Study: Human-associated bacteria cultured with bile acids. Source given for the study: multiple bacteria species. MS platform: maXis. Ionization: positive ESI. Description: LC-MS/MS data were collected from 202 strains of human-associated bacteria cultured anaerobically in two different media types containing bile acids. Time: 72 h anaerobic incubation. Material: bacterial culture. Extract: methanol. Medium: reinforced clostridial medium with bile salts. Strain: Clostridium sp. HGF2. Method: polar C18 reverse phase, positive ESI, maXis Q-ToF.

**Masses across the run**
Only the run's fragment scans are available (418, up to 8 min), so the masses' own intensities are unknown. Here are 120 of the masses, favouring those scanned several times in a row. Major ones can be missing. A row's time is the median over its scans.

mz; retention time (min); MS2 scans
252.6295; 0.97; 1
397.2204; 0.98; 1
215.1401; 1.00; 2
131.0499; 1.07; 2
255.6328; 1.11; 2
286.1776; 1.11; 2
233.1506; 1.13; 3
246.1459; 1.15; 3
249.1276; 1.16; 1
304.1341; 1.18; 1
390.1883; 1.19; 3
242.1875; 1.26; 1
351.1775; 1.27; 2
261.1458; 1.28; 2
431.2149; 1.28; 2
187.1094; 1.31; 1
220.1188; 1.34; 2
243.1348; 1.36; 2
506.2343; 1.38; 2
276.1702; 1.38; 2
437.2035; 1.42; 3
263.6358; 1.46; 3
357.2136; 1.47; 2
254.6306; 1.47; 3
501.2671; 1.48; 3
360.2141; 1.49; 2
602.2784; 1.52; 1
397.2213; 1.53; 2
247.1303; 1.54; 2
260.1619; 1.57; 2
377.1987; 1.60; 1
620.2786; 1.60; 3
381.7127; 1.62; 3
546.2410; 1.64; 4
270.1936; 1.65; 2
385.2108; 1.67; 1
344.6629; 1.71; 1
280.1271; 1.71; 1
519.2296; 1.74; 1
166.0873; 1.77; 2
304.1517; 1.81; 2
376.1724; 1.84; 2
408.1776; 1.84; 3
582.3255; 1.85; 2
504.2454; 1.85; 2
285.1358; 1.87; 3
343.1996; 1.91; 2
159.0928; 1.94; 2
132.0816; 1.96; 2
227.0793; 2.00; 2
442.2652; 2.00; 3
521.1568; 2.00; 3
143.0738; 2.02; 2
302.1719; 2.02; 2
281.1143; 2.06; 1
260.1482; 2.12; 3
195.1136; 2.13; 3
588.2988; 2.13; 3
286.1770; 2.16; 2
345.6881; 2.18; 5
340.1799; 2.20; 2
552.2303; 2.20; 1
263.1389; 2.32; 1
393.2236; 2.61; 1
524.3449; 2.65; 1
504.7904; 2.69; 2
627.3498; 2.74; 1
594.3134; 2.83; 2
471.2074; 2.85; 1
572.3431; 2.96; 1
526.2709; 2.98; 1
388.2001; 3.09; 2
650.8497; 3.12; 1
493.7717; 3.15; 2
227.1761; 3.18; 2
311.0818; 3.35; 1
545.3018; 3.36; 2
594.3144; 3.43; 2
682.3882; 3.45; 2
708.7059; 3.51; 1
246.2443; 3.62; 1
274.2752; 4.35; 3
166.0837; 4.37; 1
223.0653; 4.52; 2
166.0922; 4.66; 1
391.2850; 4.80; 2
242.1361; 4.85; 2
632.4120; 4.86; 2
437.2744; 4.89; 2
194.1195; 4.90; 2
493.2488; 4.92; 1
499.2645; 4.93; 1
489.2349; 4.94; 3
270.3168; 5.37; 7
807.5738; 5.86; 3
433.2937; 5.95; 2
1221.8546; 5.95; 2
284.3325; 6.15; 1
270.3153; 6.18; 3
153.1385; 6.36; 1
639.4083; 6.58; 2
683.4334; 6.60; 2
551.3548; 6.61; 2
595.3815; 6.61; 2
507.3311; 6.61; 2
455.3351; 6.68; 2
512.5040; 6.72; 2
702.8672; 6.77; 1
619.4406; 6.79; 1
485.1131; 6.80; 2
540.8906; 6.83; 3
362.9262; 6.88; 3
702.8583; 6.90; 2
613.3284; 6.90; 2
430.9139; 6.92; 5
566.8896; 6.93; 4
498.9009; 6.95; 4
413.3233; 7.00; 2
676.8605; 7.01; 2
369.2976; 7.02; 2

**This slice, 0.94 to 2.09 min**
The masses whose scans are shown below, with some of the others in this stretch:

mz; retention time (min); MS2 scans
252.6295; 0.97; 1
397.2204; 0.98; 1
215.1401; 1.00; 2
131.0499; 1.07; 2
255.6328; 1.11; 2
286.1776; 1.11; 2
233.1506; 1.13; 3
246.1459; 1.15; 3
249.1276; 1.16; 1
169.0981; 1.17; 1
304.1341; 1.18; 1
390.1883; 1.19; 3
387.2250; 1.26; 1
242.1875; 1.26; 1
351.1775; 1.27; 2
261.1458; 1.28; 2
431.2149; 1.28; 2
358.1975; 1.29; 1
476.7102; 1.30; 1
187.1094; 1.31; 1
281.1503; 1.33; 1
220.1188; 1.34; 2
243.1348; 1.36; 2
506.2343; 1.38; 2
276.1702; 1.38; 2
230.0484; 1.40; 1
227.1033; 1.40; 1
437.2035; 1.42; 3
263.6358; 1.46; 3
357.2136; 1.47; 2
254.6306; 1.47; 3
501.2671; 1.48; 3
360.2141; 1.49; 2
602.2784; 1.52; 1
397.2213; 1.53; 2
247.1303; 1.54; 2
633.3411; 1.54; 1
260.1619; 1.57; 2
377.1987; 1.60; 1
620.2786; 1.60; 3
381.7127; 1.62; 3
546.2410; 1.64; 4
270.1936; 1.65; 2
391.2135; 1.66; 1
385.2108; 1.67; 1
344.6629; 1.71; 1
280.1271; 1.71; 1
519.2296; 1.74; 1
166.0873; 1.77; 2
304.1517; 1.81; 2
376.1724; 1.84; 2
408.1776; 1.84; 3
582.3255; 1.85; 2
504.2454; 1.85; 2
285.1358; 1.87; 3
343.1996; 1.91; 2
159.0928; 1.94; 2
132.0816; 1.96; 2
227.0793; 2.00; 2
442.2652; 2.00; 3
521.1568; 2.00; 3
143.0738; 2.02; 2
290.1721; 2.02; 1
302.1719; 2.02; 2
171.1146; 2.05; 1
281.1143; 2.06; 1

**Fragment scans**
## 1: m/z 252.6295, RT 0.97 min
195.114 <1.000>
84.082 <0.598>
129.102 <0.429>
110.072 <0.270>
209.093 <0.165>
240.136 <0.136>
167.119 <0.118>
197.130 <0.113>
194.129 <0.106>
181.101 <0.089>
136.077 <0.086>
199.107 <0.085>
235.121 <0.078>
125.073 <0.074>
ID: Unknown.

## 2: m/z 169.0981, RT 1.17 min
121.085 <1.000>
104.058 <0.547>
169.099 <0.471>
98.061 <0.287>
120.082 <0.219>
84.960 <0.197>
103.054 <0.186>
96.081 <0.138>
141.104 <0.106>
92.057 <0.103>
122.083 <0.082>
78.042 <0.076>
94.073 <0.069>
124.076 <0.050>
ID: Best ion formula, uncertain: C8H13N2O2+.

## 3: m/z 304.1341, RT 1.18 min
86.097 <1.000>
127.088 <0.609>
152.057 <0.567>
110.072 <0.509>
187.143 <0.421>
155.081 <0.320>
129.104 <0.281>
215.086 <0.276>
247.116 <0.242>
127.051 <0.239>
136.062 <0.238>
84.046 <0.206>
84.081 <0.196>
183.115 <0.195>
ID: C12H22N3O4S+; most likely C12H21N3O4S as [M+H]+. No structure assigned. (p = 0.74).
Chance of each structure for C12H21N3O4S [M+H]+:
  Gly-Pro-Met, CSCCC(NC(=O)C1CCCN1C(=O)CN)C(=O)O, p=0.19
  none of these, p=0.81
Peaks:
  84.081: C5H10N+
  86.097: C5H12N+
  110.072: C5H8N3+
  127.051: C5H7N2O2+
  127.088: C6H11N2O+
  136.062: C7H8N2O+•
  152.057: C7H8N2O2+•
  155.081: C7H11N2O2+
  187.143: C9H19N2O2+
  215.086: C9H15N2O2S+ (C3H7NO2 lost)

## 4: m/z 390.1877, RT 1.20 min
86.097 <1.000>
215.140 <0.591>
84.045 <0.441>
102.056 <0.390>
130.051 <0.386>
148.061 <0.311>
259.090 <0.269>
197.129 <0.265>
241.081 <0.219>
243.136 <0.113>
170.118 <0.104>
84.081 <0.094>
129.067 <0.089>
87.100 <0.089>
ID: [M+H]+ of C16H27N3O8; a weak lead is Leu-Glu-Glu, CC(C)CC(N)C(=O)NC(CCC(=O)O)C(=O)NC(CCC(=O)O)C(=O)O or something close to it. (p = 0.52).
Chance of each structure for C16H27N3O8 [M+H]+:
  Leu-Glu-Glu, CC(C)CC(N)C(=O)NC(CCC(=O)O)C(=O)NC(CCC(=O)O)C(=O)O, p=0.40
  Ile-Glu-Glu, CCC(C)C(N)C(=O)NC(CCC(=O)O)C(=O)NC(CCC(=O)O)C(=O)O, p=0.06
  none of these, p=0.54
Peaks:
  84.045: C4H6NO+
  84.081: C5H10N+
  86.097: C5H12N+
  102.056: C4H8NO2+
  129.067: C5H9N2O2+
  130.051: C5H8NO3+
  170.118: C9H16NO2+
  197.129: C10H17N2O2+
  215.140: C10H19N2O3+
  241.081: C10H13N2O5+
  243.136: C14H17N3O+•

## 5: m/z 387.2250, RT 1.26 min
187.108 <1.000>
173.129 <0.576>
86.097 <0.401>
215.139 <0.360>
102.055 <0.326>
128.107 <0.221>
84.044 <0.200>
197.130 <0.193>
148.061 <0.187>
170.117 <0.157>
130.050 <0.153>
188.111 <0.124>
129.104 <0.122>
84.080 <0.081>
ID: Best ion formula, uncertain: C17H31N4O6+. (p = 0.67).
Peaks:
  84.044: C4H6NO+
  84.080: C5H10N+
  102.055: C4H8NO2+
  128.107: C7H14NO+
  130.050: C5H8NO3+
  148.061: C5H10NO4+
  170.117: C9H16NO2+
  173.129: C8H17N2O2+
  187.108: C8H15N2O3+
  215.139: C10H19N2O3+

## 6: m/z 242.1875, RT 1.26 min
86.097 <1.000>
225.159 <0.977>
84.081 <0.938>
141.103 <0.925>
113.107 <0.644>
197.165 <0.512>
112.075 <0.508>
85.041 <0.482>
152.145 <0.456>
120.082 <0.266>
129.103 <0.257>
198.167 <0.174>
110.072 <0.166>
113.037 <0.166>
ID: C12H24N3O2+; most likely C12H23N3O2 as [M+H]+. No structure assigned. (p = 0.70).
Chance of each structure for C12H23N3O2 [M+H]+:
  3-(4-aminobutyl)-6-(2-methylpropyl)piperazine-2,5-dione, CC(C)CC1NC(=O)C(CCCCN)NC1=O, p=0.34
  3-(4-aminobutyl)-6-[(2S)-butan-2-yl]piperazine-2,5-dione, CCC(C)C1NC(=O)C(CCCCN)NC1=O (in silico), p=0.12
  none of these, p=0.54
Peaks:
  84.081: C5H10N+
  86.097: C5H12N+
  110.072: C5H8N3+
  112.075: C6H10NO+
  113.107: C6H13N2+
  197.165: C11H21N2O+ (CH3NO lost)
  225.159: C12H21N2O2+ (NH3 lost)

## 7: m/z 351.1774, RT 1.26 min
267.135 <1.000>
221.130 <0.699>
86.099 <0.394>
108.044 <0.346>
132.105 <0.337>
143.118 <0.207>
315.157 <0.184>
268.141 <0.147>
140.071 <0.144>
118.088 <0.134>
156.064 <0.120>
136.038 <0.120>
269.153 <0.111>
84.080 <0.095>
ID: C14H27N2O8+; most likely C14H26N2O8 as [M+H]+. No structure assigned.

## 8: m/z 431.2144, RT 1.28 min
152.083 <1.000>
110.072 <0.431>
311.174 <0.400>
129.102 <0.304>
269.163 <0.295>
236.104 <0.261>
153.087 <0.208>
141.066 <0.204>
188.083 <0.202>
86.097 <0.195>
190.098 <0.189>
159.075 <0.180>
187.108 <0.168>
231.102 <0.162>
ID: Best ion formula, uncertain: C18H31N4O8+. A better scan would help confirm this. (p = 0.56).
Peaks:
  86.097: C5H12N+
  110.072: C5H8N3+
  129.102: C6H13N2O+
  141.066: C6H9N2O2+
  152.083: C9H12O2+•
  187.108: C8H15N2O3+
  188.083: C10H10N3O+
  190.098: C10H12N3O+
  231.102: C14H15O3+
  236.104: C11H14N3O3+
  269.163: C14H23NO4+•
  311.174: C16H25NO5+•

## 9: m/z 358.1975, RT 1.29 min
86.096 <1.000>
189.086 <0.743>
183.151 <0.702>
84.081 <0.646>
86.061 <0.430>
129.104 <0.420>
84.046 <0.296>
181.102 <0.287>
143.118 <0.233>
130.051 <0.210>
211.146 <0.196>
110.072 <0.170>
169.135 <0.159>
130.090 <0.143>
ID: C16H28N3O6+; most likely C16H27N3O6 as [M+H]+. No structure assigned. (p = 0.71).
Chance of each structure for C16H27N3O6 [M+H]+:
  Pro-Ile-Glu, CCC(C)C(NC(=O)C1CCCN1)C(=O)NC(CCC(=O)O)C(=O)O, p=0.10
  Leu-Pro-Glu, CC(C)CC(N)C(=O)N1CCCC1C(=O)NC(CCC(=O)O)C(=O)O, p=0.09
  none of these, p=0.81
Peaks:
  84.081: C5H10N+
  86.096: C5H12N+
  110.072: C5H8N3+
  143.118: C7H15N2O+
  181.102: C14H13+
  189.086: C7H13N2O4+

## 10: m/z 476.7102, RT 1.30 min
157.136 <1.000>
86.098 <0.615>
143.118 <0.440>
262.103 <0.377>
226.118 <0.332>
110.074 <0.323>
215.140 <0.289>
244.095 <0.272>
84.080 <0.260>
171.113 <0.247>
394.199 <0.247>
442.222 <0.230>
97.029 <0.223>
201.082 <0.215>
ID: By mass alone: 143.118 C7H15N2O+, 97.029 C5H5O2+, 84.080 C5H10N+.

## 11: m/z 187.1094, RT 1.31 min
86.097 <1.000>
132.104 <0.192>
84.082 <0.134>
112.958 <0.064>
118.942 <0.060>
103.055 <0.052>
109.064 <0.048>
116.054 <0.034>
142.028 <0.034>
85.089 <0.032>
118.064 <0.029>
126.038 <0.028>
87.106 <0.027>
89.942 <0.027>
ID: By mass alone: 86.097 C5H12N+.

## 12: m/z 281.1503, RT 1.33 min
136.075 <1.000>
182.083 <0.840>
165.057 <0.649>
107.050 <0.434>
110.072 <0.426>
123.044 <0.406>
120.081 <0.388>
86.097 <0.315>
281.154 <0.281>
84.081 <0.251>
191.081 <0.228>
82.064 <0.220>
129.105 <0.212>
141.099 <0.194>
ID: Best ion formula, uncertain: C14H21N2O4+. (p = 0.58).
Chance of each structure for C14H20N2O4 [M+H]+:
  2-(5-aminopentanoylamino)-3-(4-hydroxyphenyl)propanoic acid, NCCCCC(=O)NC(Cc1ccc(O)cc1)C(=O)O, p=0.19
  2-(4-aminopentanoylamino)-3-(4-hydroxyphenyl)propanoic acid, CC(N)CCC(=O)NC(Cc1ccc(O)cc1)C(=O)O, p=0.04
  CNCCCC(=O)NC(Cc1ccc(O)cc1)C(=O)O, p=0.04
  CCCC(N)C(=O)NC(Cc1ccc(O)cc1)C(=O)O, p=0.04
  2-(3-aminopentanoylamino)-3-(4-hydroxyphenyl)propanoic acid, CCC(N)CC(=O)NC(Cc1ccc(O)cc1)C(=O)O, p=0.03
  none of these, p=0.66
Peaks:
  84.081: C5H10N+
  86.097: C5H12N+
  107.050: C7H7O+
  120.081: C8H10N+
  123.044: C7H7O2+
  136.075: C8H10NO+
  165.057: C12H7N+•
  182.083: C12H10N2+•
  191.081: C10H11N2O2+ (C4H10O2 lost)

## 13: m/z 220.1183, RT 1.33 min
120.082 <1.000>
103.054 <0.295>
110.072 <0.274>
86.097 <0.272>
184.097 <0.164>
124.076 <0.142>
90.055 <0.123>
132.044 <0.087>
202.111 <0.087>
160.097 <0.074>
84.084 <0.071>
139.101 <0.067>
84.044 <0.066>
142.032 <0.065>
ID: Best ion formula, uncertain: C9H18NO5+. (p = 0.53).
Peaks:
  84.044: C4H6NO+
  86.097: C5H12N+
  90.055: C3H8NO2+
  103.054: C8H7+
  120.082: C8H10N+
  124.076: C7H10NO+
  132.044: C8H6NO+
  160.097: C7H14NO3+ (C2H4O2 lost)
  184.097: C9H14NO3+ (2 H2O lost)

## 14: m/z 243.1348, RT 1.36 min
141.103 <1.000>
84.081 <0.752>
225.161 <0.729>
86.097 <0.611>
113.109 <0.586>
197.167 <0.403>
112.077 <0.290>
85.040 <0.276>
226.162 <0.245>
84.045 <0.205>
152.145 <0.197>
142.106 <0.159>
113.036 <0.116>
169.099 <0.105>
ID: The ion is C11H19N2O4+. A better scan would help confirm this. (p = 0.93).
Chance of each structure:
  Pyroglutamylleucine, CC(C)CC(NC(=O)C1CCC(=O)N1)C(=O)O as [M+H]+, p=0.04
  gamma-Glu-Ile, CCC(C)C(NC(=O)CCC(N)C(=O)O)C(=O)O as [M+H-H2O]+, p=0.03
  Glu-Leu, CC(C)CC(NC(=O)C(N)CCC(=O)O)C(=O)O as [M+H-H2O]+, p=0.03
  none of these, p=0.90
Peaks:
  84.045: C4H6NO+
  84.081: C5H10N+
  85.040: C3H5N2O+
  86.097: C5H12N+
  112.077: C6H10NO+
  141.103: C7H13N2O+

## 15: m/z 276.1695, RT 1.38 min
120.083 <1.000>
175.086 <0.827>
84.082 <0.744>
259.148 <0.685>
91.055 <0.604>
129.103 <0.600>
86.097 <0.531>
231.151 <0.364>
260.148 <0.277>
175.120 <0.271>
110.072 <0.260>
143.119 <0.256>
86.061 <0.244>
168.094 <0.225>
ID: C15H22N3O2+; most likely C15H21N3O2 as [M+H]+. No structure assigned. A better scan would help confirm this. (p = 0.78).
Chance of each structure:
  3-(4-aminobutyl)-6-benzylpiperazine-2,5-dione, NCCCCC1NC(=O)C(Cc2ccccc2)NC1=O as [M+H]+, p=0.12
  Lysylphenylalanine, NCCCCC(N)C(=O)NC(Cc1ccccc1)C(=O)O as [M+H-H2O]+, p=0.05
  none of these, p=0.83
Peaks:
  84.082: C5H10N+
  86.097: C5H12N+
  91.055: C7H7+
  110.072: C5H8N3+
  129.103: C6H13N2O+
  168.094: C13H12+•
  175.086: C10H11N2O+

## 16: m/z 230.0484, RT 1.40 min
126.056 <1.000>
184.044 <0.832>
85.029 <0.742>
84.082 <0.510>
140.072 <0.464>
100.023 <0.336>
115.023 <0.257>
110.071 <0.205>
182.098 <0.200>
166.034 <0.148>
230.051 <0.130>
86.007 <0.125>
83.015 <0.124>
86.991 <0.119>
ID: The ion is C9H12NO4S+. A better scan would help confirm this.

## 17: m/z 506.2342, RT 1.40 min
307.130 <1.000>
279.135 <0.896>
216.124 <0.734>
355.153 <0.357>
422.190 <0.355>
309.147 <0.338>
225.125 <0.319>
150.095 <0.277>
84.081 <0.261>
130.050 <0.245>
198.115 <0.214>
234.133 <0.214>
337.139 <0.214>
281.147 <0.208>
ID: C21H36N3O11+; most likely C21H35N3O11 as [M+H]+. No structure assigned. (p = 0.72).
Chance of each structure for C21H35N3O11 [M+H]+:
  CC(C)C(NCC(=O)C(O)C(O)C(O)CO)C(=O)NC(CCC(=O)O)C(=O)N1CCCC1C(=O)O (in silico), p=0.13
  none of these, p=0.87
Peaks:
  84.081: C5H10N+
  130.050: C5H8NO3+
  198.115: C13H14N2+•
  216.124: C10H18NO4+
  225.125: C14H15N3+•
  234.133: C10H20NO5+
  279.135: C14H19N2O4+
  355.153: C19H21N3O4+•

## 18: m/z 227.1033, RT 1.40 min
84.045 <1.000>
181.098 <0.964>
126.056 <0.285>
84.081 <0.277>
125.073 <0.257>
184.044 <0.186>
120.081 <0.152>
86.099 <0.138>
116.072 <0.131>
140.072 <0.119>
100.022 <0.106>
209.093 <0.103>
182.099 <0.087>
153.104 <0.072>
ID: The ion is C10H15N2O4+. A better scan would help confirm this.

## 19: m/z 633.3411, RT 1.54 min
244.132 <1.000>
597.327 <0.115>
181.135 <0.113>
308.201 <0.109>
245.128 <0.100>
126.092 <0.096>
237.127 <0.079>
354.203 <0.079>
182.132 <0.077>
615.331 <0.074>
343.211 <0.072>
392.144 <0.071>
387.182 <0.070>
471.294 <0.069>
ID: By mass alone: 126.092 C7H12NO+.

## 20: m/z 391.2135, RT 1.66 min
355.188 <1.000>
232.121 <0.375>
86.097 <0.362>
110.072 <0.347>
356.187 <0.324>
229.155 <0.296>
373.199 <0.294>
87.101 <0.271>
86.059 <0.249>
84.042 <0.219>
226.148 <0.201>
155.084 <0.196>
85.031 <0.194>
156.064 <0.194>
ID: By mass alone: 86.097 C5H12N+.

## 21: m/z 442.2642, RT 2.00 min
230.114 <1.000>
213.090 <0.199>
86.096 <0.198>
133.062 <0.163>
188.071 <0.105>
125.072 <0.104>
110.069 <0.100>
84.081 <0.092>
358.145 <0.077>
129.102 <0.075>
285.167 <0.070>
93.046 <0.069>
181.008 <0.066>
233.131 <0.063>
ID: Best ion formula, uncertain: C20H36N5O6+. A better scan would help confirm this. (p = 0.75).
Peaks:
  84.081: C5H10N+
  86.096: C5H12N+
  129.102: C6H13N2O+
  188.071: C11H10NO2+
  213.090: C12H11N3O+•
  230.114: C9H16N3O4+

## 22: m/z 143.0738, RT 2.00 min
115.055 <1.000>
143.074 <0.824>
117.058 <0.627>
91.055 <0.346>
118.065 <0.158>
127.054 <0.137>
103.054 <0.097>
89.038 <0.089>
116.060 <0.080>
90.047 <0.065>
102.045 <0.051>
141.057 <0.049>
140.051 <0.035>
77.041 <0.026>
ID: By mass alone: 127.054 C10H7+, 103.054 C8H7+, 89.038 C7H5+.

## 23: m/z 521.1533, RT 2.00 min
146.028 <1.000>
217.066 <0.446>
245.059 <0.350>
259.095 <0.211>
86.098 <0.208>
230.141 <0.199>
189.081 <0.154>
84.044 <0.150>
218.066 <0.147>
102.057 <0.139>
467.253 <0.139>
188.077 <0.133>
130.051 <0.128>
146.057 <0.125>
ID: By mass alone: 84.044 C4H6NO+.

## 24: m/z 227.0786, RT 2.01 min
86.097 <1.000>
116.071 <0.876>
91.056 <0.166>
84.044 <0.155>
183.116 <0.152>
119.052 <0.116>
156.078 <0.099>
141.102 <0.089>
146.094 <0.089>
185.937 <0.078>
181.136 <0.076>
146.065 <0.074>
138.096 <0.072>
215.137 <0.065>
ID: The ion is C11H12N2NaO2+. This ion alone may not settle the call.

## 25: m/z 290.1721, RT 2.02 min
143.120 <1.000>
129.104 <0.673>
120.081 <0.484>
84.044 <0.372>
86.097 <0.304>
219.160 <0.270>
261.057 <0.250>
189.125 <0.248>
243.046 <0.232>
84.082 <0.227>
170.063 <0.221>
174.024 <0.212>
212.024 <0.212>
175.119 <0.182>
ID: The ion is C12H24N3O5+. A better scan would help confirm this. Much of the strong signal is not assigned to this ion.

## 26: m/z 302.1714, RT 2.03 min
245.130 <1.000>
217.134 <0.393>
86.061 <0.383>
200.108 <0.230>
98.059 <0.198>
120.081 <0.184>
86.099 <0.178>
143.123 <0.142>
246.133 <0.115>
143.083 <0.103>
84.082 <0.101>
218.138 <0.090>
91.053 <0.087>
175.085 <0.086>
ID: Best ion formula, uncertain: C13H24N3O5+. This ion alone may not settle the call. Much of the strong signal is not assigned to this ion.

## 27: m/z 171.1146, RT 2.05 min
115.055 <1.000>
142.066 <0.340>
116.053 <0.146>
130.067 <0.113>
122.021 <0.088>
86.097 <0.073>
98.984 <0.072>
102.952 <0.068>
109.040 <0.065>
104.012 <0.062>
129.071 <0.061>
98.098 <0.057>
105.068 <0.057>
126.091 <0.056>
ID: By mass alone: 86.097 C5H12N+.

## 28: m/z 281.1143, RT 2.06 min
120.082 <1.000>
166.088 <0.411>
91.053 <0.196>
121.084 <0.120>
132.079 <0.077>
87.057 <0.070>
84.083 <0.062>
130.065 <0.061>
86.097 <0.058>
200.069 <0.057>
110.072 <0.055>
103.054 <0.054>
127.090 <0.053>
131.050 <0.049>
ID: The ion is C13H17N2O5+. A better scan would help confirm this.

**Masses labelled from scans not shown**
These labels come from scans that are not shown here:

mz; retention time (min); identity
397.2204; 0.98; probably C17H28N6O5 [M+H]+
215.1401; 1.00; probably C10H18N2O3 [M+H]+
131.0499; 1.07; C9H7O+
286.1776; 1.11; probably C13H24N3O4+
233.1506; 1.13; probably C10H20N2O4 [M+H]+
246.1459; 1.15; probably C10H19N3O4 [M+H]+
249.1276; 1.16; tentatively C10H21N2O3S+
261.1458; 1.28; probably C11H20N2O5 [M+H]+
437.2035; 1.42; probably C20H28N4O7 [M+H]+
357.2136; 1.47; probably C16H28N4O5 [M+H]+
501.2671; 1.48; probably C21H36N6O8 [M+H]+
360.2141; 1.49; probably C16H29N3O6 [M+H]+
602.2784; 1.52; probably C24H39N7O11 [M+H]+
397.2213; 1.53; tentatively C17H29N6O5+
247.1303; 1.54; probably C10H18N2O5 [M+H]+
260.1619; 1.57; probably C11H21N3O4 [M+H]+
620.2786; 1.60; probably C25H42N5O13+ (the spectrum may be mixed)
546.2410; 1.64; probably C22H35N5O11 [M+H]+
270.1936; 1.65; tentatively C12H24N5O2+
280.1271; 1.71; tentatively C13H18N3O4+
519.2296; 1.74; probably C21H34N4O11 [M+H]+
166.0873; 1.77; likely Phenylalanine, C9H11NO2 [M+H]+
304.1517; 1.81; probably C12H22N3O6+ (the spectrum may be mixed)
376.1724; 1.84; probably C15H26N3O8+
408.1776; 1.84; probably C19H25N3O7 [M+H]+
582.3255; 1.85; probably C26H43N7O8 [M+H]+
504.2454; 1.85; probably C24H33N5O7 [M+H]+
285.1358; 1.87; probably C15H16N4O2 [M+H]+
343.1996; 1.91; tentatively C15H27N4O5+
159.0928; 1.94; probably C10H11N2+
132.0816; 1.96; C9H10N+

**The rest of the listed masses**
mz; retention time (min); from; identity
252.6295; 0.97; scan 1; unknown
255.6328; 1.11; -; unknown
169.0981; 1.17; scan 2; tentatively C8H13N2O2+
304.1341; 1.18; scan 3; probably C12H21N3O4S [M+H]+
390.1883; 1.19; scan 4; tentatively Leu-Glu-Glu or an isomer, C16H27N3O8 [M+H]+
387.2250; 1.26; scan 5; tentatively C17H31N4O6+
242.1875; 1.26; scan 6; probably C12H23N3O2 [M+H]+
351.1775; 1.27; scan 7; probably C14H26N2O8 [M+H]+
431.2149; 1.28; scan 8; tentatively C18H31N4O8+
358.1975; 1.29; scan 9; probably C16H27N3O6 [M+H]+
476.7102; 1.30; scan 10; unknown
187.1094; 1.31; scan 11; unknown
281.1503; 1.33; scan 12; tentatively C14H21N2O4+
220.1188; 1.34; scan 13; tentatively C9H18NO5+
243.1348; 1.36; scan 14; probably C11H19N2O4+
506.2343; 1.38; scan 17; probably C21H35N3O11 [M+H]+
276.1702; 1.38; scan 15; probably C15H21N3O2 [M+H]+
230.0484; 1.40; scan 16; probably C9H12NO4S+
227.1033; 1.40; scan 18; probably C10H15N2O4+
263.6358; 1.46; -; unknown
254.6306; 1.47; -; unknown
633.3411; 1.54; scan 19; unknown
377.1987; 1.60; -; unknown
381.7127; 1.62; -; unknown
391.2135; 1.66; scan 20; unknown
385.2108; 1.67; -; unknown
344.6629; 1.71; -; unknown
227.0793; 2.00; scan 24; probably C11H12N2NaO2+
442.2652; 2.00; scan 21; tentatively C20H36N5O6+
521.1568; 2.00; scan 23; unknown
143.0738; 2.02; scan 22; unknown
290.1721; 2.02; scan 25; probably C12H24N3O5+ (the spectrum may be mixed)
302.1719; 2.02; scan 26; tentatively C13H24N3O5+ (the spectrum may be mixed)
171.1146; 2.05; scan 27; unknown
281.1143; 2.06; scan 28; probably C13H17N2O5+